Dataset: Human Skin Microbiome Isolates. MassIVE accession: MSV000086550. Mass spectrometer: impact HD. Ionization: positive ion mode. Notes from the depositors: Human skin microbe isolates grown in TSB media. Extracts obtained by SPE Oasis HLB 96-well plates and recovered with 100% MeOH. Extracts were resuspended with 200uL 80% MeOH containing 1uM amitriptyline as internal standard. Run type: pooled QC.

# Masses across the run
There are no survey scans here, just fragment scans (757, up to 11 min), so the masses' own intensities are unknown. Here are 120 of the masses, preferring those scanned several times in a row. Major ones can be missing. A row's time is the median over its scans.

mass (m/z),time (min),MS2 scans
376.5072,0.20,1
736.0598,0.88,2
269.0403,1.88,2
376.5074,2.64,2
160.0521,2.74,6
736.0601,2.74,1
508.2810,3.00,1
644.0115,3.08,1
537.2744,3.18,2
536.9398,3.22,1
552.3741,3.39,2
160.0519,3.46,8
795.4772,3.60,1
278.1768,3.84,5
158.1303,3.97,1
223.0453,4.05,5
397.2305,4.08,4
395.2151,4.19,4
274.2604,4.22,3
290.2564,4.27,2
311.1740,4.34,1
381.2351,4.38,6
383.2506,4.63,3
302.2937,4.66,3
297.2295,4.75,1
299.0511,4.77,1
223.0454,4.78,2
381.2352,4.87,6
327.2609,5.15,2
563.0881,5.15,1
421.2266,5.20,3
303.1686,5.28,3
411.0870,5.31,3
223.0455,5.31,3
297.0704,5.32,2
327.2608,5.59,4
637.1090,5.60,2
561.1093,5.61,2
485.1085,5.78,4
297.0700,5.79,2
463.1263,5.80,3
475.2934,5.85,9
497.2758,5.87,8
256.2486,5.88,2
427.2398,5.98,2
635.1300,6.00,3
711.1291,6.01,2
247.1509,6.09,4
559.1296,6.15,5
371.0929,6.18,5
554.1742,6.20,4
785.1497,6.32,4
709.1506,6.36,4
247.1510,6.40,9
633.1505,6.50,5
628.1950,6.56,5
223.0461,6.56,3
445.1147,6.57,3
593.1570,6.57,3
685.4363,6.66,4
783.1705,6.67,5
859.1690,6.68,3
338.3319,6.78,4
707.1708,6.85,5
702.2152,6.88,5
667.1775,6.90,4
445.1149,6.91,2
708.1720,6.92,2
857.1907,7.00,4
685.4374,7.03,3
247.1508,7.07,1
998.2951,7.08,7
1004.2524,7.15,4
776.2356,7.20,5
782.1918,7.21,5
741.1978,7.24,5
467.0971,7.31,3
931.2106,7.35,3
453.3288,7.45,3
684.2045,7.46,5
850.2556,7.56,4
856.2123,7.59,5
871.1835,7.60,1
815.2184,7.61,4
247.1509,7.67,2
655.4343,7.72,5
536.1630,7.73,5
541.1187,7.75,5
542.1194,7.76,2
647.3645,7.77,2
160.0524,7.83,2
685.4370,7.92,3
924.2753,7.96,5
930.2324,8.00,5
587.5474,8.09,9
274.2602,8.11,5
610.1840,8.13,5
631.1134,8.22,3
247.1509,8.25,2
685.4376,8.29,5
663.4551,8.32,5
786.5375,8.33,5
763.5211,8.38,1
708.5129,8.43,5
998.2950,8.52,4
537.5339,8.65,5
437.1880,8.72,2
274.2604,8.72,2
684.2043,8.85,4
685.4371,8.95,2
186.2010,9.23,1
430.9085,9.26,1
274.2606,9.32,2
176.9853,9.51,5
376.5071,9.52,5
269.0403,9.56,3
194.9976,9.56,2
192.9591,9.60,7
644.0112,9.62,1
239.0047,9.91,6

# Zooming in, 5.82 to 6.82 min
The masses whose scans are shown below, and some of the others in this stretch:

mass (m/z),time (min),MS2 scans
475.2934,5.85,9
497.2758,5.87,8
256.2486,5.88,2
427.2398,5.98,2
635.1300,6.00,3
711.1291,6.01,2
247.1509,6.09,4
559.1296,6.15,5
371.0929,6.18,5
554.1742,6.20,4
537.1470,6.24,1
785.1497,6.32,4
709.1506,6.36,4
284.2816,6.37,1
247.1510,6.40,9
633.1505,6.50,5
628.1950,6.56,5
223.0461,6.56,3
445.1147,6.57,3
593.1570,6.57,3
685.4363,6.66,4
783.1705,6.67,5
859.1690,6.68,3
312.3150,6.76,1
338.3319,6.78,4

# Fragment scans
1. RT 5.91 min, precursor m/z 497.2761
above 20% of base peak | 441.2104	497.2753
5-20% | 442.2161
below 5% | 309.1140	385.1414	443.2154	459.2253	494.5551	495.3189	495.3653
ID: Tentative composition C27H37N4O5+. This scan alone may not settle the call.

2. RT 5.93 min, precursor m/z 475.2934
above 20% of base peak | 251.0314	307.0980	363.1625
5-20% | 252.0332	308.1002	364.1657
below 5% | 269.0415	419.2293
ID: Tentative composition C26H35N8O+. This ion alone may not settle the call. Much of the strong signal is not assigned to this ion.

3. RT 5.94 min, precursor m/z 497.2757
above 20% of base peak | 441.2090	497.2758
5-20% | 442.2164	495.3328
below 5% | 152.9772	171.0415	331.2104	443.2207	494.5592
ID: Tentative composition C27H37N4O5+. This scan alone may not settle the call.

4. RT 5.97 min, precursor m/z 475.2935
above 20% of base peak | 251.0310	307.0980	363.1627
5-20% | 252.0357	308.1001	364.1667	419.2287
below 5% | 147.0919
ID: Tentative composition C26H35N8O+. This ion alone may not settle the call. Much of the strong signal is not assigned to this ion.

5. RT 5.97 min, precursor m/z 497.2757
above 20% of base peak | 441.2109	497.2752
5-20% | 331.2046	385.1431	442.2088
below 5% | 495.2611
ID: Tentative composition C27H37N4O5+. This scan alone may not settle the call.

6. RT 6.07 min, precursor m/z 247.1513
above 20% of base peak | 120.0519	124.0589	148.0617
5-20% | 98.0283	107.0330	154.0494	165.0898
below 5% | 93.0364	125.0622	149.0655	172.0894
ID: Unassigned.

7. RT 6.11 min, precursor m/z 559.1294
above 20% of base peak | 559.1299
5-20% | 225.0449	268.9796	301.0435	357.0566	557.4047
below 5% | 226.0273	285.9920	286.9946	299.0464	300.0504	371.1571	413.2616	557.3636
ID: Tentative composition C26H25ClN6NaO3S+. This scan alone may not settle the call. Confidence 0.68.
Annotated peaks:
- 285.9920 C10H6ClN5NaS+
- 286.9946 C10H5ClN4NaO3+
- 300.0504 C13H12ClN3NaO2+
- 371.1571 C24H23N2S+
- 559.1299 C26H25ClN6NaO3S+ precursor
Candidates for C26H25ClN6O3S [M+Na]+, with the chance of each:
- 8% N#CCCN(C1CCCC1)S(=O)(=O)c1ccc(Nc2ncc3c(n2)-c2ccc(Cl)cc2NC(=O)C3)cc1
- 3% [C-]#[N+]CCN(C1CCCC1)S(=O)(=O)c1ccc(Nc2ncc3c(n2)-c2ccc(Cl)cc2NC(=O)C3)cc1
- 89% other

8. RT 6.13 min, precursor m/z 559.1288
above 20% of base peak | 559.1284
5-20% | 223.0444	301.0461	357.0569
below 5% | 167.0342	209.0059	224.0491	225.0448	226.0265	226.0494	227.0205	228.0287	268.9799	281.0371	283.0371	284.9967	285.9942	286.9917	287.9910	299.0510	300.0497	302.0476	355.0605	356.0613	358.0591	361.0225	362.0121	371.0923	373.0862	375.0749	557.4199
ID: Tentative composition C26H25ClN6NaO3S+. This scan alone may not settle the call. Confidence 0.66.
Annotated peaks:
- 356.0613 C18H15ClN3OS+
- 559.1284 C26H25ClN6NaO3S+ precursor
Candidates for C26H25ClN6O3S [M+Na]+, with the chance of each:
- 8% N#CCCN(C1CCCC1)S(=O)(=O)c1ccc(Nc2ncc3c(n2)-c2ccc(Cl)cc2NC(=O)C3)cc1
- 3% [C-]#[N+]CCN(C1CCCC1)S(=O)(=O)c1ccc(Nc2ncc3c(n2)-c2ccc(Cl)cc2NC(=O)C3)cc1
- 89% other

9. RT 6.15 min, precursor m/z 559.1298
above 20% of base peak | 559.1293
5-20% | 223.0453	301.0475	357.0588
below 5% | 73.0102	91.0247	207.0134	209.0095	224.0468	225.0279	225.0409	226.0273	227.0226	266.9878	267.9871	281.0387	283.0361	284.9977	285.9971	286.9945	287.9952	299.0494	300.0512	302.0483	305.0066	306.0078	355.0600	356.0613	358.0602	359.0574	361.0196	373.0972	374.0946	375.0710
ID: Tentative composition C26H25ClN6NaO3S+. This scan alone may not settle the call. Confidence 0.69.
Annotated peaks:
- 73.0102 C3H5S+
- 286.9945 C10H5ClN4NaO3+
- 357.0588 C22H13O3S+
- 361.0196 C20H10ClN2OS+
- 559.1293 C26H25ClN6NaO3S+ precursor
Candidates for C26H25ClN6O3S [M+Na]+, with the chance of each:
- 8% N#CCCN(C1CCCC1)S(=O)(=O)c1ccc(Nc2ncc3c(n2)-c2ccc(Cl)cc2NC(=O)C3)cc1
- 3% [C-]#[N+]CCN(C1CCCC1)S(=O)(=O)c1ccc(Nc2ncc3c(n2)-c2ccc(Cl)cc2NC(=O)C3)cc1
- 89% other

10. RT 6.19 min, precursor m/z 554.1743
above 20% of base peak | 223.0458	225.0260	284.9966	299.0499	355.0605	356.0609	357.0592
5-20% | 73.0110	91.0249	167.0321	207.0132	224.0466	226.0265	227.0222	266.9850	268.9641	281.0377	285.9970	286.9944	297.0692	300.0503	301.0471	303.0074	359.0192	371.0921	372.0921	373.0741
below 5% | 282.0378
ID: Tentative composition C26H29ClN7O3S+. This ion alone may not settle the call. Confidence 0.67.
Annotated peaks:
- 73.0110 C3H5S+
- 227.0222 C9H8ClN2O3+
- 371.0921 C16H15N6O3S+

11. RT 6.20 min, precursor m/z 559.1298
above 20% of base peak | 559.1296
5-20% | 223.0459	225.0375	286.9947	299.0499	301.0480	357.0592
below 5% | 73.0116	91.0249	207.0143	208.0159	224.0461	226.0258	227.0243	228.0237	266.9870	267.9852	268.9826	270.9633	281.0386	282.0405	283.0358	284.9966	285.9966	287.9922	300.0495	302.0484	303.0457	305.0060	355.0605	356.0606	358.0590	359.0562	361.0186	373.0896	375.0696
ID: Tentative composition C26H25ClN6NaO3S+. This scan alone may not settle the call. Confidence 0.69.
Annotated peaks:
- 73.0116 C3H5S+
- 228.0237 C10H11ClNOS+
- 286.9947 C10H5ClN4NaO3+
- 357.0592 C22H13O3S+
- 559.1296 C26H25ClN6NaO3S+ precursor
Candidates for C26H25ClN6O3S [M+Na]+, with the chance of each:
- 8% N#CCCN(C1CCCC1)S(=O)(=O)c1ccc(Nc2ncc3c(n2)-c2ccc(Cl)cc2NC(=O)C3)cc1
- 3% [C-]#[N+]CCN(C1CCCC1)S(=O)(=O)c1ccc(Nc2ncc3c(n2)-c2ccc(Cl)cc2NC(=O)C3)cc1
- 89% other

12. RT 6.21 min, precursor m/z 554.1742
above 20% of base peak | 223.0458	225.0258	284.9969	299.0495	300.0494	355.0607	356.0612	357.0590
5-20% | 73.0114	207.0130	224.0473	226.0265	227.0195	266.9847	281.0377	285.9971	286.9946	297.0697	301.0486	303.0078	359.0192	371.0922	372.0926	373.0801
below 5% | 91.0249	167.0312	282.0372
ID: Tentative composition C26H29ClN7O3S+. This ion alone may not settle the call. Confidence 0.67.
Annotated peaks:
- 73.0114 C3H5S+
- 225.0258 C10H10ClN2S+
- 285.9971 C14H7ClN2OS+•
- 301.0486 C14H10ClN4O2+
- 355.0607 C15H11N6O3S+
- 371.0922 C16H15N6O3S+

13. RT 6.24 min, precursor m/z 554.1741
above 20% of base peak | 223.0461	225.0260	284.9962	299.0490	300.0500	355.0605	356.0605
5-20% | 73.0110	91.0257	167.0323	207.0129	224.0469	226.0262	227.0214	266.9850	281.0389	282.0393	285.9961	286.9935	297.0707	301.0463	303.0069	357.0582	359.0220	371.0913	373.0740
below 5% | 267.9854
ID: Tentative composition C26H29ClN7O3S+. This ion alone may not settle the call. Confidence 0.58.
Annotated peaks:
- 73.0110 C3H5S+
- 226.0262 C10H9ClNO3+
- 227.0214 C9H8ClN2O3+
- 286.9935 C15H8ClO2S+
- 355.0605 C15H11N6O3S+
- 373.0740 C22H14ClN2O2+

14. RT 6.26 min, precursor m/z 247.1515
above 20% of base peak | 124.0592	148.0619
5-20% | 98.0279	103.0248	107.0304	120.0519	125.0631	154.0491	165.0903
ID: Unassigned.

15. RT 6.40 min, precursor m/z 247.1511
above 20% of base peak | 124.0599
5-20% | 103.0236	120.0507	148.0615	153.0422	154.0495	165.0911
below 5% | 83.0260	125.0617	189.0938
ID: Unknown.

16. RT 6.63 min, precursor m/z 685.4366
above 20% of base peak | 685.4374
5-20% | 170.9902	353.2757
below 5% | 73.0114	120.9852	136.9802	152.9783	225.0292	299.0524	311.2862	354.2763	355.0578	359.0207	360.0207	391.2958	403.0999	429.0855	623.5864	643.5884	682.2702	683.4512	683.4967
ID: Tentative composition C42H63NaO4P+. This scan alone may not settle the call.

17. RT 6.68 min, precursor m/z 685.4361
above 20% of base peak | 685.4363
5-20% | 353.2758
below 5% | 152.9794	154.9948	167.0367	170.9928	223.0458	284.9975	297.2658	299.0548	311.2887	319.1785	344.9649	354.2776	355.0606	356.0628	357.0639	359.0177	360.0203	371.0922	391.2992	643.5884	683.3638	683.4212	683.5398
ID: Tentative composition C42H63NaO4P+. This scan alone may not settle the call.

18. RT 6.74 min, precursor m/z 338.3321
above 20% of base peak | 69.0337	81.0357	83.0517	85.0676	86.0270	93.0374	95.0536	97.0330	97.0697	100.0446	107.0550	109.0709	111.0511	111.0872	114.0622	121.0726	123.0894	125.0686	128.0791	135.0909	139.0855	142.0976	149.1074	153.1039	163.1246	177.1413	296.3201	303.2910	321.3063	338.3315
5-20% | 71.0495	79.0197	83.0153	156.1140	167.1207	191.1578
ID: Neutral losses: C2H2O to 296.3201. Fragments with one fitting formula: 71.0495 C4H7O+, 69.0337 C4H5O+.

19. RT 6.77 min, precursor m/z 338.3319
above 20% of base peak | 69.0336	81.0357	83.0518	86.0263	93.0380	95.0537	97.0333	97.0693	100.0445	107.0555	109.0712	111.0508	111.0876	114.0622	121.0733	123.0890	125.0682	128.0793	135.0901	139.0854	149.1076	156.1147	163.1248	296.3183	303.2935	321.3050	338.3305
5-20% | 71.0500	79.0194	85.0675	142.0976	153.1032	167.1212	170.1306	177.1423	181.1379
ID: Neutral losses: NH3 to 321.3050, H2O + NH3 to 303.2935. Fragments with one fitting formula: 69.0336 C4H5O+.

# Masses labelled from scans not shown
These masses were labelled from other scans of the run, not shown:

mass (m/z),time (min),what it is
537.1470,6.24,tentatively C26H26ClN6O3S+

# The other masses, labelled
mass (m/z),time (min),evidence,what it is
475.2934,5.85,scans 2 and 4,tentatively C26H35N8O+ (the spectrum may be mixed)
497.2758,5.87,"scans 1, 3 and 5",tentatively C27H37N4O5+
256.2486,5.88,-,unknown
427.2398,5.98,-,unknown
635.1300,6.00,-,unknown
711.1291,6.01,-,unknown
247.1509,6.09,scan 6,unknown
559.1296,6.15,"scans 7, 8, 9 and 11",tentatively C26H25ClN6NaO3S+
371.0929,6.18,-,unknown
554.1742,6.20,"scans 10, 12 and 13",tentatively C26H29ClN7O3S+
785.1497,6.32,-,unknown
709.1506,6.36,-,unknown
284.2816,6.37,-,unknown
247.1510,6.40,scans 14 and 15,unknown
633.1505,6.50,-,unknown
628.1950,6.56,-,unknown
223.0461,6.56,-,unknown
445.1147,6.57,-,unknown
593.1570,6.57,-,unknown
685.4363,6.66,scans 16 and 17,tentatively C42H63NaO4P+
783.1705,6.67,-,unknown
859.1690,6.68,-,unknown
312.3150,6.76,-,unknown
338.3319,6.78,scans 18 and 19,unknown